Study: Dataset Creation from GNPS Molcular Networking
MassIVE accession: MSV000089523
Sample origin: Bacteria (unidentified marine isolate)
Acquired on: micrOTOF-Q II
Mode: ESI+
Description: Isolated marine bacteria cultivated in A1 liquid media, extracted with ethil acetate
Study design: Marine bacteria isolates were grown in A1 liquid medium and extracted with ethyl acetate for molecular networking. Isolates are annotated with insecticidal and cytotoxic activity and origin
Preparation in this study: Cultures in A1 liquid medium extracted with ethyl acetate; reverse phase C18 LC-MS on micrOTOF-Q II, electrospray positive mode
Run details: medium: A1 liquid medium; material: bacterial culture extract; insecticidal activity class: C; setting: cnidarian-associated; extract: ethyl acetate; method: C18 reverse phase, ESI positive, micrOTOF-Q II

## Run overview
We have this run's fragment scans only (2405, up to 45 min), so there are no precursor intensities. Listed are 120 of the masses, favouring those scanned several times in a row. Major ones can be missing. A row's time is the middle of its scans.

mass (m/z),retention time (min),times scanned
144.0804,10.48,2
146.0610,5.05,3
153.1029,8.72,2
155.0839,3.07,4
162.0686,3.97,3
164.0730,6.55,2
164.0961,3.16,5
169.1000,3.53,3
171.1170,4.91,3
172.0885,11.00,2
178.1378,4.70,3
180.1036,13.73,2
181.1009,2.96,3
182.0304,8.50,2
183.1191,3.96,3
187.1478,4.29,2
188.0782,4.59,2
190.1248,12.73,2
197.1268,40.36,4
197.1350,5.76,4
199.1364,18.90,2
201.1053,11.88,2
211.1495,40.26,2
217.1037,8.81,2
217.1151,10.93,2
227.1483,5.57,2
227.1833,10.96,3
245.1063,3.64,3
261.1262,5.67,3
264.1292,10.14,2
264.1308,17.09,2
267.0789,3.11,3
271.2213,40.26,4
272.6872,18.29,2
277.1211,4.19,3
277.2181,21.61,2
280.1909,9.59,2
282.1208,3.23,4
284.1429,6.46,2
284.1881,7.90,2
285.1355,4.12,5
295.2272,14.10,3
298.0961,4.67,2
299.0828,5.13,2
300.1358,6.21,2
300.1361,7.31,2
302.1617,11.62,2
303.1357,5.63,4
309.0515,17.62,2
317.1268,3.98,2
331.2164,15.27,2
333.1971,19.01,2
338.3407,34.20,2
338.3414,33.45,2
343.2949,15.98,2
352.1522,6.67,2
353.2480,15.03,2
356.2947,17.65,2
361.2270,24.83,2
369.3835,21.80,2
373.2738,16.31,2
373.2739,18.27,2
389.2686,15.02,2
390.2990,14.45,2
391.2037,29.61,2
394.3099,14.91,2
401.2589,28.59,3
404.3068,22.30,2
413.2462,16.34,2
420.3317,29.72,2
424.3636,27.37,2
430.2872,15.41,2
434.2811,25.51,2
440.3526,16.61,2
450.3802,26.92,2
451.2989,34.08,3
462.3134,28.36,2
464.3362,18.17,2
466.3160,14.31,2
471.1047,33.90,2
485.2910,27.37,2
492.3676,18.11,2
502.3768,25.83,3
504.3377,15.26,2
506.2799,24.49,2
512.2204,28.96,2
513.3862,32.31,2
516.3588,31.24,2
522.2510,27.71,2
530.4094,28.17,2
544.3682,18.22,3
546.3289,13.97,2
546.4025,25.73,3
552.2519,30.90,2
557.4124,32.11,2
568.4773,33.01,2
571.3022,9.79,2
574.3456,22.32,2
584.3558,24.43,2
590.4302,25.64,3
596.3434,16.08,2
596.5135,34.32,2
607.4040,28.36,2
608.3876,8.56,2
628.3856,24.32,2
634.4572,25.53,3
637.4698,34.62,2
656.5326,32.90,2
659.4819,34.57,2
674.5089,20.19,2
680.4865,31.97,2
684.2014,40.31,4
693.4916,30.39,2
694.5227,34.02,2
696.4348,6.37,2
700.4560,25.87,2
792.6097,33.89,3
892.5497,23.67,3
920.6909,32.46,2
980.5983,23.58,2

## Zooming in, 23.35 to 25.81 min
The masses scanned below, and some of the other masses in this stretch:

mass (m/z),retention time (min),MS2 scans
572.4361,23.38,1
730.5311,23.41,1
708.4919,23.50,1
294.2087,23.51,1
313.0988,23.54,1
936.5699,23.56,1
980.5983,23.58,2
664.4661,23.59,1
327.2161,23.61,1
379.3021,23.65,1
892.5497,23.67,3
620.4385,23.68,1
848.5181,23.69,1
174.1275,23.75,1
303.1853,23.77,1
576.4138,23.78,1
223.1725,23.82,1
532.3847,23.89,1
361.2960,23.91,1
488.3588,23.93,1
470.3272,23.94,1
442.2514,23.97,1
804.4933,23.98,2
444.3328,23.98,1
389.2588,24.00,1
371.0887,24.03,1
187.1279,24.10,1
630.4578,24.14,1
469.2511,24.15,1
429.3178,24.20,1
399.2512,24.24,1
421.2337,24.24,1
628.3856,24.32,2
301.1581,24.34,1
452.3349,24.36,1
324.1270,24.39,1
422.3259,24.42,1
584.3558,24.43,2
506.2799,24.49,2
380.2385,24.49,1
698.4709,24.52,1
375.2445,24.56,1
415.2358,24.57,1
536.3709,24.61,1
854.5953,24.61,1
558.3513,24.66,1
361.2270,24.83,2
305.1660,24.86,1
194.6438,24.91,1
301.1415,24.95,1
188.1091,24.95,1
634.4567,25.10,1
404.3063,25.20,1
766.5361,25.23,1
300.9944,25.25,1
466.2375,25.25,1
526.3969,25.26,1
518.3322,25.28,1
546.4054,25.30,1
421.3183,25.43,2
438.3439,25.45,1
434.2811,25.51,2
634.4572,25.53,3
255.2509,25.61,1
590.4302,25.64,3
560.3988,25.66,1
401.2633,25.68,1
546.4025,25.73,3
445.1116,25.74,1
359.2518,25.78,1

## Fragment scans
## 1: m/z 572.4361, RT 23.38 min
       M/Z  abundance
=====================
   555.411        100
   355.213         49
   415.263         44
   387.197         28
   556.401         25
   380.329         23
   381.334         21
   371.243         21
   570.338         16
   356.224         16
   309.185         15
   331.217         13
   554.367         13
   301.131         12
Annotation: Ion formula probably C28H62NO10+. This scan alone may not settle the call.

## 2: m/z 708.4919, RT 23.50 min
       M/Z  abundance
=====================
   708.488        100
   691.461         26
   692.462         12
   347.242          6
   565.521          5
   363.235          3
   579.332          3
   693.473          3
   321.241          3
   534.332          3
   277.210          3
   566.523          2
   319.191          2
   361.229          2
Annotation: Ion formula probably C36H70NO12+. This spectrum alone may not be enough to confirm it. (p = 0.67).
Assigned peaks:
- m/z 708.488 C36H70NO12+ (precursor)
- m/z 691.461 C36H67O12+ (loss of NH3)
- m/z 579.332 C28H51O12+ (loss of C8H19N)
- m/z 363.235 C18H35O7+
- m/z 347.242 C18H35O6+
- m/z 321.241 C20H33O3+

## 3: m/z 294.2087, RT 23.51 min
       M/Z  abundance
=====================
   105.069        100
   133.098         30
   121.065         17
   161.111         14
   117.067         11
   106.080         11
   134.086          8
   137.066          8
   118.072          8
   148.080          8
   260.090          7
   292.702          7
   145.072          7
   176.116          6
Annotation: Ion formula probably C17H28NO3+. (p = 0.59).
Assigned peaks:
- m/z 121.065 C8H9O+ (loss of C9H19NO2)
- m/z 105.069 C8H9+ (loss of C9H19NO3)

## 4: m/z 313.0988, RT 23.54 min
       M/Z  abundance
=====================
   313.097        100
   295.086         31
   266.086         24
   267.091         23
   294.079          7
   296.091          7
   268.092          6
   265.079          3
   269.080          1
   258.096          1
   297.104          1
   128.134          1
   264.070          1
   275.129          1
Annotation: Ion C20H13N2O2+, likely [M+H]+ of C20H12N2O2; structure open. (p = 0.97).
Possible structures for C20H12N2O2 [M+H]+ (probability):
- 5,8-dihydroquinolino[4,3-b]acridine-6,13-dione, O=c1c2ccccc2[nH]c2cc3c(=O)[nH]c4ccccc4c3cc12, p=0.19
- 5,12-dihydroquinolino[4,3-j]phenanthridine-6,13-dione, O=c1[nH]c2ccccc2c2cc3c(=O)[nH]c4ccccc4c3cc12, p=0.13
- O=c1[nH]c2ccccc2c2c1c(=O)[nH]c1c3ccccc3ccc12, p=0.10
- Quinacridone, O=c1c2ccccc2[nH]c2cc3c(=O)c4ccccc4[nH]c3cc12, p=0.07
- 5,13-dihydroquinolino[2,3-a]acridine-8,14-dione, O=c1c2ccccc2[nH]c2c1ccc1[nH]c3ccccc3c(=O)c12, p=0.04
- something else, p=0.47
Assigned peaks:
- m/z 313.097 C20H13N2O2+ (precursor)
- m/z 295.086 C20H11N2O+ (loss of H2O)
- m/z 267.091 C19H11N2+ (loss of CH2O2)

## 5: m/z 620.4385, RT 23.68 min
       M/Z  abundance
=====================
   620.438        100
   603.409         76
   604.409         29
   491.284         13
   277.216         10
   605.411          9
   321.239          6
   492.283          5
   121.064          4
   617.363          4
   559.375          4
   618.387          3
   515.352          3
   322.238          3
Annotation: Ion formula probably C32H62NO10+. (p = 0.89).
Assigned peaks:
- m/z 620.438 C32H62NO10+ (precursor)
- m/z 604.409 C31H58NO10+ (loss of CH4)
- m/z 603.409 C32H59O10+ (loss of NH3)
- m/z 559.375 C30H55O9+ (loss of C2H7NO)
- m/z 515.352 C28H51O8+ (loss of C4H11NO2)
- m/z 492.283 C23H42NO10+ (loss of C9H20)
- m/z 491.284 C24H43O10+ (loss of C8H19N)
- m/z 321.239 C20H33O3+
- m/z 277.216 C18H29O2+
- m/z 121.064 C8H9O+

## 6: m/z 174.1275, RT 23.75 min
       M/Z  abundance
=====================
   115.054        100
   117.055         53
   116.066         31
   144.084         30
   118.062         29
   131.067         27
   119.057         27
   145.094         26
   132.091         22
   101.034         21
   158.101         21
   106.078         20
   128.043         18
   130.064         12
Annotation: Ion C12H16N+, likely [M+H]+ of C12H15N; structure open. Much of the strong signal is not assigned to this ion.

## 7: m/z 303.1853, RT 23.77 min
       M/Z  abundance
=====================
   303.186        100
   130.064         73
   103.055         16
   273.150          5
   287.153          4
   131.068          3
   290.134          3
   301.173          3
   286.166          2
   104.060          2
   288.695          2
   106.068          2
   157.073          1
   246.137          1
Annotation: The ion is C21H23N2+. (p = 0.97).
Assigned peaks:
- m/z 303.186 C21H23N2+ (precursor)
- m/z 287.153 C20H19N2+ (loss of CH4)
- m/z 130.064 C9H8N+ (loss of C12H15N)
- m/z 103.055 C8H7+

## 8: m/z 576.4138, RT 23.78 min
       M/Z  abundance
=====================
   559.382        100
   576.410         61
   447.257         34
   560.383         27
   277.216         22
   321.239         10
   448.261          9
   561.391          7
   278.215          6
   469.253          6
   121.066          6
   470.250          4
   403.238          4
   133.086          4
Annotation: Tentatively Anapoe-X-114, CC(C)(C)CC(C)(C)c1ccc(OCCOCCOCCOCCOCCOCCOCCOCCO)cc1 (C30H54O9, [M+NH4]+). (p = 0.62).
Possible structures for C30H54O9 [M+NH4]+ (probability):
- Anapoe-X-114, CC(C)(C)CC(C)(C)c1ccc(OCCOCCOCCOCCOCCOCCOCCOCCO)cc1, p=0.62
- something else, p=0.38
Assigned peaks:
- m/z 576.410 C30H58NO9+ (precursor)
- m/z 559.382 C30H55O9+ (loss of NH3)
- m/z 447.257 C22H39O9+ (loss of C8H19N)
- m/z 277.216 C18H29O2+
- m/z 133.086 C6H13O3+
- m/z 121.066 C8H9O+

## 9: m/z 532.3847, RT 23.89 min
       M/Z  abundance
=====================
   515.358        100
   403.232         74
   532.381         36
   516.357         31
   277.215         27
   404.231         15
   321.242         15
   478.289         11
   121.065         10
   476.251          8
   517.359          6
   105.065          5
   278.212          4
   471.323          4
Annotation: Ion formula probably C28H54NO8+. This scan alone may not settle the call. (p = 0.83).
Assigned peaks:
- m/z 532.381 C28H54NO8+ (precursor)
- m/z 516.357 C27H50NO8+ (loss of CH4)
- m/z 515.358 C28H51O8+ (loss of NH3)
- m/z 403.232 C20H35O8+ (loss of C8H19N)
- m/z 278.212 C17H28NO2+
- m/z 277.215 C18H29O2+
- m/z 121.065 C8H9O+

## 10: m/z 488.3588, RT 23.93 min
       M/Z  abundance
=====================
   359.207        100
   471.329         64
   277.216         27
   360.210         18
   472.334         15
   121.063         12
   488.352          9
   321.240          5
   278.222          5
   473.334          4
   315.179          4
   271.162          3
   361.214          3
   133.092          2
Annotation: Likely CC(C)(C)CC(C)(C)c1ccc(OCCOCCOCCOCCOCCOCCO)cc1 (C26H46O7, [M+NH4]+). (p = 0.72).
Possible structures for C26H46O7 [M+NH4]+ (probability):
- CC(C)(C)CC(C)(C)c1ccc(OCCOCCOCCOCCOCCOCCO)cc1, p=0.72
- something else, p=0.28
Assigned peaks:
- m/z 488.352 C26H50NO7+ (precursor)
- m/z 471.329 C26H47O7+ (loss of NH3)
- m/z 359.207 C18H31O7+ (piece *c1ccc(OCCOCCOCCOCCOCCOCCO)cc1)
- m/z 315.179 C16H27O6+ (loss of C10H23NO)
- m/z 121.063 C8H9O+

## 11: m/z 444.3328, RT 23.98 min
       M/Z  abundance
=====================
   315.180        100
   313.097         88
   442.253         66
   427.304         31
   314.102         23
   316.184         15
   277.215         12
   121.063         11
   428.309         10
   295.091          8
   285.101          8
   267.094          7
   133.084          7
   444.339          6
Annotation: Ion formula probably C24H46NO6+. This scan alone may not settle the call. Much of the strong signal is not assigned to this ion.

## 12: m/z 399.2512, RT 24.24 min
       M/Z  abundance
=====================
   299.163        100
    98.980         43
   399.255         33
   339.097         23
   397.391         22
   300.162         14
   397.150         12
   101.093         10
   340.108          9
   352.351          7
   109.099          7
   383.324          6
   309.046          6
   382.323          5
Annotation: Tentatively Tri(butoxyethyl)phosphate, CCCCOCCOP(=O)(OCCOCCCC)OCCOCCCC (C18H39O7P, [M+H]+).

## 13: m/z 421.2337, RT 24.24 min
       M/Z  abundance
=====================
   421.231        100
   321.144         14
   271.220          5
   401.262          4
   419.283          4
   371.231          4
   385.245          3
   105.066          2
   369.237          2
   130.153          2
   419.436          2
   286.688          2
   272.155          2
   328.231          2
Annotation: Appears at about the same time as scan 12, and the two masses fit one molecule, C18H39O7P, as [M+H]+ there and [M+Na]+ here. That would make the ion C18H39NaO7P+.

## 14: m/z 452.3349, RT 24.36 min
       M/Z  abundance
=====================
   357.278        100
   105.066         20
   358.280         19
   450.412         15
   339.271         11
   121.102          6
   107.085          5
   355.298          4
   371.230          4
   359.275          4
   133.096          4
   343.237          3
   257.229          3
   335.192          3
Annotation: Ion formula probably C26H46NO5+. (p = 0.59).
Possible structures for C26H42O5 [M+NH4]+ (probability):
- CC(=O)OC1CC2CC(O)CCC2(C)C2CCC3(C)C(C(C)CCC(=O)O)CCC3C12, p=0.21
- CC(=O)OC1CCC2(C)C(CCC3C2CC(O)C2(C)C(C(C)CCC(=O)O)CCC32)C1, p=0.12
- CC(=O)OC1CCC2(C)C(C1)CC(O)C1C2CCC2(C)C(C(C)CCC(=O)O)CCC12, p=0.11
- COC(=O)CC(C)C1CCC2C3C(O)CC4CC(OC(C)=O)CCC4(C)C3CCC12C, p=0.03
- something else, p=0.53
Assigned peaks:
- m/z 359.275 C20H39O5+ (loss of C6H7N)
- m/z 357.278 C24H37O2+
- m/z 355.298 C25H39O+
- m/z 121.102 C9H13+
- m/z 107.085 C8H11+

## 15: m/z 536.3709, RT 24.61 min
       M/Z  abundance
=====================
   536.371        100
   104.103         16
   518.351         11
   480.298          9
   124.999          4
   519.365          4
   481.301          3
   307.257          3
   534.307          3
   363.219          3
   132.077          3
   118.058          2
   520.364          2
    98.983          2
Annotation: Ion formula probably C27H55NO7P+. This ion alone may not settle the call.

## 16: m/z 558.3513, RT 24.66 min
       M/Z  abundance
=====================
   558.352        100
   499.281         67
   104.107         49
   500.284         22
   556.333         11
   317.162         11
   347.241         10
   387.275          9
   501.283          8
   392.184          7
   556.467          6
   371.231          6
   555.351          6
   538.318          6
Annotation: Likely the lipid LPC 19:1 (C27H54NO7P, [M+Na]+). (p = 0.75).
Assigned peaks:
- m/z 558.352 C27H54NNaO7P+ (precursor)
- m/z 499.281 C24H45NaO7P+ (loss of C3H9N)
- m/z 104.107 C5H14NO+

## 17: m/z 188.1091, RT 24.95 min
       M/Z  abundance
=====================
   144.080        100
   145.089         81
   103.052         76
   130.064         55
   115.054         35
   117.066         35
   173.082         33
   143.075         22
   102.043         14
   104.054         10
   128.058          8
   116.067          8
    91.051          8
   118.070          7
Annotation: The ion is C12H14NO+. (p = 0.99).
Assigned peaks:
- m/z 144.080 C10H10N+ (loss of C2H4O)
- m/z 130.064 C9H8N+ (loss of C3H6O)
- m/z 115.054 C9H7+ (loss of C3H7NO)
- m/z 103.052 C8H7+ (loss of C4H7NO)

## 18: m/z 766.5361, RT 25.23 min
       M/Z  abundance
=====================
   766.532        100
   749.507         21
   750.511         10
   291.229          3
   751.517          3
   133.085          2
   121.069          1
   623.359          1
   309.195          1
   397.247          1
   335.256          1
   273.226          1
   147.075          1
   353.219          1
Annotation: Ion C39H76NO13+, likely [M+NH4]+ of C39H72O13; structure open. (p = 0.82).
Possible structures for C39H72O13 [M+NH4]+ (probability):
- CCCCCCCCCc1ccc(OCCOCCOCCOCCOCCOCCOCCOCCOCCOCCOCCOCCO)cc1, p=0.48
- CCCCC(CCCC)c1ccc(OCCOCCOCCOCCOCCOCCOCCOCCOCCOCCOCCOCCO)cc1, p=0.06
- CCCCCCC(C)(C)c1ccc(OCCOCCOCCOCCOCCOCCOCCOCCOCCOCCOCCOCCO)cc1, p=0.04
- something else, p=0.42
Assigned peaks:
- m/z 766.532 C39H76NO13+ (precursor)
- m/z 749.507 C39H73O13+ (loss of NH3)
- m/z 623.359 C30H55O13+ (loss of C9H21N)
- m/z 397.247 C29H33O+
- m/z 335.256 C21H35O3+
- m/z 291.229 C19H31O2+
- m/z 133.085 C6H13O3+

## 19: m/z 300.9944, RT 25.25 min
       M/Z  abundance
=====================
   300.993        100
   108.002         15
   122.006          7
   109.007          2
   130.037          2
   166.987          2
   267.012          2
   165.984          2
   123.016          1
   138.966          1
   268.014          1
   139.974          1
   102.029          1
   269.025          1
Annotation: Ion formula probably C14H9N2S3+. (p = 0.51).
Possible structures for C14H8N2S3 [M+H]+ (probability):
- 2-(1,3-benzothiazol-2-ylsulfanyl)-1,3-benzothiazole, c1ccc2sc(Sc3nc4ccccc4s3)nc2c1, p=0.24
- N#CC(=Cc1cccs1)Sc1nc2ccccc2s1, p=0.06
- 1-isothiocyanato-4-(4-isothiocyanatophenyl)sulfanylbenzene, S=C=Nc1ccc(Sc2ccc(N=C=S)cc2)cc1, p=0.06
- something else, p=0.64
Assigned peaks:
- m/z 300.993 C14H9N2S3+ (precursor)
- m/z 122.006 C6H4NS+ (loss of C8H5NS2)

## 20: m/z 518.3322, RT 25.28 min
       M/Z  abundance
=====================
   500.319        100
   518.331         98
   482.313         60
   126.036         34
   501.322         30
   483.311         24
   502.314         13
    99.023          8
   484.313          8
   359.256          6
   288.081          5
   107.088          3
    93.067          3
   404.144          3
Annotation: Ion C30H48NO4S+, likely [M+H]+ of C30H47NO4S; structure open. (p = 0.91).
Assigned peaks:
- m/z 518.331 C30H48NO4S+ (precursor)
- m/z 500.319 C30H46NO3S+ (loss of H2O)
- m/z 126.036 C6H8NS+

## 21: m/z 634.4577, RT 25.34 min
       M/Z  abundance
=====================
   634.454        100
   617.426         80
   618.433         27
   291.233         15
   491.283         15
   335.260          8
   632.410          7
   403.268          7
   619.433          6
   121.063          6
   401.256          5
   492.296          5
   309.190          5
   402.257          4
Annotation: Tentatively Nonoxynol-9, CCCCCCCCCc1ccc(OCCOCCOCCOCCOCCOCCOCCOCCOCCO)cc1 (C33H60O10, [M+NH4]+). (p = 0.52).
Possible structures for C33H60O10 [M+NH4]+ (probability):
- Nonoxynol-9, CCCCCCCCCc1ccc(OCCOCCOCCOCCOCCOCCOCCOCCOCCO)cc1, p=0.52
- CCC(C)CCC(CC)c1ccc(OCCOCCOCCOCCOCCOCCOCCOCCOCCO)cc1, p=0.08
- CCC(C)CC(C)(CC)c1ccc(OCCOCCOCCOCCOCCOCCOCCOCCOCCO)cc1, p=0.07
- CCCCCCC(C)(C)c1ccc(OCCOCCOCCOCCOCCOCCOCCOCCOCCO)cc1, p=0.03
- something else, p=0.30
Assigned peaks:
- m/z 634.454 C33H64NO10+ (precursor)
- m/z 617.426 C33H61O10+ (loss of NH3)
- m/z 491.283 C24H43O10+ (loss of C9H21N)
- m/z 403.268 C21H39O7+
- m/z 401.256 C21H37O7+
- m/z 309.190 C14H29O7+
- m/z 291.233 C19H31O2+
- m/z 121.063 C8H9O+

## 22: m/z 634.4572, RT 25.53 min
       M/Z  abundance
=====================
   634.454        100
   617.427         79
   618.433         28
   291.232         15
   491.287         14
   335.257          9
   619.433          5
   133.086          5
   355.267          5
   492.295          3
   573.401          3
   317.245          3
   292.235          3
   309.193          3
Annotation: Tentatively Nonoxynol-9, CCCCCCCCCc1ccc(OCCOCCOCCOCCOCCOCCOCCOCCOCCO)cc1 (C33H60O10, [M+NH4]+). (p = 0.52).
Possible structures for C33H60O10 [M+NH4]+ (probability):
- Nonoxynol-9, CCCCCCCCCc1ccc(OCCOCCOCCOCCOCCOCCOCCOCCOCCO)cc1, p=0.52
- CCC(C)CCC(CC)c1ccc(OCCOCCOCCOCCOCCOCCOCCOCCOCCO)cc1, p=0.08
- CCC(C)CC(C)(CC)c1ccc(OCCOCCOCCOCCOCCOCCOCCOCCOCCO)cc1, p=0.07
- CCCCCCC(C)(C)c1ccc(OCCOCCOCCOCCOCCOCCOCCOCCOCCO)cc1, p=0.03
- something else, p=0.30
Assigned peaks:
- m/z 634.454 C33H64NO10+ (precursor)
- m/z 617.427 C33H61O10+ (loss of NH3)
- m/z 491.287 C24H43O10+ (loss of C9H21N)
- m/z 335.257 C21H35O3+
- m/z 291.232 C19H31O2+
- m/z 133.086 C6H13O3+

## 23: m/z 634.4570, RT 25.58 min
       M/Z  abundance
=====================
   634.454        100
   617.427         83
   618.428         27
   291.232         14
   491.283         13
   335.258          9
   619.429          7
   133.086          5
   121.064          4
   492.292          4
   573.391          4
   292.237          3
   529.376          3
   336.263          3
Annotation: Tentatively Nonoxynol-9, CCCCCCCCCc1ccc(OCCOCCOCCOCCOCCOCCOCCOCCOCCO)cc1 (C33H60O10, [M+NH4]+). (p = 0.53).
Possible structures for C33H60O10 [M+NH4]+ (probability):
- Nonoxynol-9, CCCCCCCCCc1ccc(OCCOCCOCCOCCOCCOCCOCCOCCOCCO)cc1, p=0.53
- CCC(C)CCC(CC)c1ccc(OCCOCCOCCOCCOCCOCCOCCOCCOCCO)cc1, p=0.08
- CCC(C)CC(C)(CC)c1ccc(OCCOCCOCCOCCOCCOCCOCCOCCOCCO)cc1, p=0.07
- CCCCCCC(C)(C)c1ccc(OCCOCCOCCOCCOCCOCCOCCOCCOCCO)cc1, p=0.03
- something else, p=0.29
Assigned peaks:
- m/z 634.454 C33H64NO10+ (precursor)
- m/z 617.427 C33H61O10+ (loss of NH3)
- m/z 573.391 C31H57O9+ (loss of C2H7NO)
- m/z 491.283 C24H43O10+ (loss of C9H21N)
- m/z 335.258 C21H35O3+
- m/z 291.232 C19H31O2+
- m/z 133.086 C6H13O3+
- m/z 121.064 C8H9O+

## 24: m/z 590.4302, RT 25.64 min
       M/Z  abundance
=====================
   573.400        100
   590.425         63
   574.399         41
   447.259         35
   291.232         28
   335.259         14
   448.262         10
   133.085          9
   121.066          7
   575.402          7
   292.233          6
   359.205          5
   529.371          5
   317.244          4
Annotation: Ion formula probably C31H60NO9+. (p = 0.57).
Possible structures for C31H56O9 [M+NH4]+ (probability):
- CCCCCCCCCc1ccc(OCCOCCOCCOCCOCCOCCOCCOCCO)cc1, p=0.13
- CCCCCCC(C)(C)c1ccc(OCCOCCOCCOCCOCCOCCOCCOCCO)cc1, p=0.07
- something else, p=0.80
Assigned peaks:
- m/z 590.425 C31H60NO9+ (precursor)
- m/z 573.400 C31H57O9+ (loss of NH3)
- m/z 529.371 C29H53O8+ (loss of C2H7NO)
- m/z 447.259 C22H39O9+ (loss of C9H21N)
- m/z 359.205 C18H31O7+
- m/z 317.244 C21H33O2+
- m/z 291.232 C19H31O2+

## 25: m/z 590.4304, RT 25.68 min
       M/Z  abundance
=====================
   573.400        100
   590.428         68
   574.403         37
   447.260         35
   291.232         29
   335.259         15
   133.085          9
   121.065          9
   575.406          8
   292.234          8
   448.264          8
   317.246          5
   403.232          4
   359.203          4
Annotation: Ion formula probably C31H60NO9+. (p = 0.57).
Possible structures for C31H56O9 [M+NH4]+ (probability):
- CCCCCCCCCc1ccc(OCCOCCOCCOCCOCCOCCOCCOCCO)cc1, p=0.13
- CCCCCCC(C)(C)c1ccc(OCCOCCOCCOCCOCCOCCOCCOCCO)cc1, p=0.07
- something else, p=0.80
Assigned peaks:
- m/z 590.428 C31H60NO9+ (precursor)
- m/z 573.400 C31H57O9+ (loss of NH3)
- m/z 447.260 C22H39O9+ (loss of C9H21N)
- m/z 403.232 C20H35O8+ (loss of C11H25NO)
- m/z 317.246 C21H33O2+
- m/z 291.232 C19H31O2+
- m/z 121.065 C8H9O+

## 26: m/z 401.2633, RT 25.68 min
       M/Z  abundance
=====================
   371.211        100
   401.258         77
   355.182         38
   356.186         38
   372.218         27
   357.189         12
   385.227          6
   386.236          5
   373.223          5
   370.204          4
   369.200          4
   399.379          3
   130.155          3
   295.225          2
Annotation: Ion formula probably C27H33N2O+. (p = 0.58).
Assigned peaks:
- m/z 401.258 C27H33N2O+ (precursor)
- m/z 385.227 C26H29N2O+ (loss of CH4)
- m/z 371.211 C25H27N2O+ (loss of C2H6)

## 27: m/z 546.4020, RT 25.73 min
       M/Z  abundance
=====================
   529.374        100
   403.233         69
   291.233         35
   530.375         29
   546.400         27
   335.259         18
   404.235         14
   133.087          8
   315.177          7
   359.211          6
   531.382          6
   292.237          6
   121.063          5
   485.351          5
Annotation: Ion C29H56NO8+, likely [M+NH4]+ of C29H52O8; structure open. (p = 0.89). Likely class: Benzene and substituted derivatives.
Possible structures for C29H52O8 [M+NH4]+ (probability):
- CCCCCCC(C)(C)c1ccc(OCCOCCOCCOCCOCCOCCOCCO)cc1, p=0.08
- CCCCCCCCCc1ccc(OCCOCCOCCOCCOCCOCCOCCO)cc1, p=0.05
- something else, p=0.87
Assigned peaks:
- m/z 546.400 C29H56NO8+ (precursor)
- m/z 529.374 C29H53O8+ (loss of NH3)
- m/z 403.233 C20H35O8+ (loss of C9H21N)
- m/z 315.177 C16H27O6+
- m/z 291.233 C19H31O2+
- m/z 121.063 C8H9O+

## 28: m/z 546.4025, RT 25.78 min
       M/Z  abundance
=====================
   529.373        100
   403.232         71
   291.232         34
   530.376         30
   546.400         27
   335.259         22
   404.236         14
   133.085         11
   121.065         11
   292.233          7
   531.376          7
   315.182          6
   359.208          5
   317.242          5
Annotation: Ion C29H56NO8+, likely [M+NH4]+ of C29H52O8; structure open. (p = 0.89).
Possible structures for C29H52O8 [M+NH4]+ (probability):
- CCCCCCC(C)(C)c1ccc(OCCOCCOCCOCCOCCOCCOCCO)cc1, p=0.08
- CCCCCCCCCc1ccc(OCCOCCOCCOCCOCCOCCOCCO)cc1, p=0.05
- something else, p=0.87
Assigned peaks:
- m/z 546.400 C29H56NO8+ (precursor)
- m/z 529.373 C29H53O8+ (loss of NH3)
- m/z 403.232 C20H35O8+ (loss of C9H21N)
- m/z 359.208 C18H31O7+ (loss of C11H25NO)
- m/z 315.182 C16H27O6+
- m/z 291.232 C19H31O2+
- m/z 121.065 C8H9O+

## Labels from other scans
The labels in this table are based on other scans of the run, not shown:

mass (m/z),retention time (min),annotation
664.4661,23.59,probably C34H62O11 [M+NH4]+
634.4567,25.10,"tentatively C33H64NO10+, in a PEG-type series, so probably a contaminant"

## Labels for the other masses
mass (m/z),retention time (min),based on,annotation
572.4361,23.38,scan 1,tentatively C28H62NO10+
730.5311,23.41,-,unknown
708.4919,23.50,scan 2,tentatively C36H70NO12+
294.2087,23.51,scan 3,tentatively C17H28NO3+
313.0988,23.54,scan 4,probably C20H12N2O2 [M+H]+
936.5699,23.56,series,"likely an ethoxylated polymer, one of a series with steps of C2H4O"
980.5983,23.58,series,"likely an ethoxylated polymer, one of a series with steps of C2H4O"
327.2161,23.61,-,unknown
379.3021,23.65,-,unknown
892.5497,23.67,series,"likely an ethoxylated polymer, one of a series with steps of C2H4O"
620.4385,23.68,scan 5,tentatively C32H62NO10+
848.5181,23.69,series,"likely an ethoxylated polymer, one of a series with steps of C2H4O"
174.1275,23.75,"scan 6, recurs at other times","probably C12H15N [M+H]+ (the spectrum may be mixed) (perhaps background, or a peak's tail)"
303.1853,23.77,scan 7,C21H23N2+
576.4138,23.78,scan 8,"tentatively Anapoe-X-114, C30H54O9 [M+NH4]+, usually a lab contaminant"
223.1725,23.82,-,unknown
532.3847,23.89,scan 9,tentatively C28H54NO8+
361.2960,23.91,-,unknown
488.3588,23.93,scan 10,"likely CC(C)(C)CC(C)(C)c1ccc(OCCOCCOCCOCCOCCOCCO)cc1, C26H46O7 [M+NH4]+, usually a lab contaminant"
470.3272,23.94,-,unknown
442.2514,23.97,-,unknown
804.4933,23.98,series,"likely an ethoxylated polymer, one of a series with steps of C2H4O"
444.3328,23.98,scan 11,tentatively C24H46NO6+ (the spectrum may be mixed)
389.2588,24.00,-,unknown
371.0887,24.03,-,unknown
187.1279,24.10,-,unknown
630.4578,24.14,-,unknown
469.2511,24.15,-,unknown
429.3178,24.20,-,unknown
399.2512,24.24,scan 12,"tentatively Tri(butoxyethyl)phosphate, C18H39O7P [M+H]+, usually a lab contaminant"
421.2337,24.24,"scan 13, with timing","probably [M+Na]+ of the molecule that gives 399.2512 (tentatively Tri(butoxyethyl)phosphate), usually a lab contaminant"
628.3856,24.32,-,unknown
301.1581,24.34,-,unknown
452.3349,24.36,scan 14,tentatively C26H46NO5+
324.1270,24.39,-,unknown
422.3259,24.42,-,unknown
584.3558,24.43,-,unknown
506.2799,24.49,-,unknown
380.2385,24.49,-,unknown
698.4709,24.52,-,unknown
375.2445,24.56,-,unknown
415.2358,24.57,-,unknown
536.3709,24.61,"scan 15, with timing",probably [M+H]+ of the molecule that gives 558.3513 (likely LPC 19:1)
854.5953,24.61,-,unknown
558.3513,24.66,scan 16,"likely LPC 19:1, C27H54NO7P [M+Na]+"
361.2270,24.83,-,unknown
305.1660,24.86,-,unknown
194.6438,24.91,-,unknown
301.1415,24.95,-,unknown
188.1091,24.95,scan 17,C12H14NO+
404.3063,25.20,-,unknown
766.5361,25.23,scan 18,probably C39H72O13 [M+NH4]+
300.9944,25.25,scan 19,tentatively C14H9N2S3+
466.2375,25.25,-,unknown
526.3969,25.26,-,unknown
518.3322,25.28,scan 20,probably C30H47NO4S [M+H]+
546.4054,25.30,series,"likely an ethoxylated polymer, one of a series with steps of C2H4O"
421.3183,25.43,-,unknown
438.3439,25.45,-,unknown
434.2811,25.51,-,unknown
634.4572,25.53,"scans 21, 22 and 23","tentatively Nonoxynol-9, C33H60O10 [M+NH4]+, usually a lab contaminant"
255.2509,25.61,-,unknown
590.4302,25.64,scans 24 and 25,"tentatively C31H60NO9+, in a PEG-type series, so probably a contaminant"
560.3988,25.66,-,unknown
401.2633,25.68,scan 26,tentatively C27H33N2O+
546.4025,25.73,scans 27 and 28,"probably C29H52O8 [M+NH4]+, in a PEG-type series, so probably a contaminant"
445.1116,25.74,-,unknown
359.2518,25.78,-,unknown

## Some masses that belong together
- At 24.24 min, 2 masses probably come from one molecule, tentatively Tri(butoxyethyl)phosphate (C18H39O7P), usually a lab contaminant: 399.2512 [M+H]+ and 421.2337 [M+Na]+.
- At 24.66 min, 2 masses probably come from one molecule, likely LPC 19:1 (C27H54NO7P): 558.3513 [M+Na]+ and 536.3709 [M+H]+.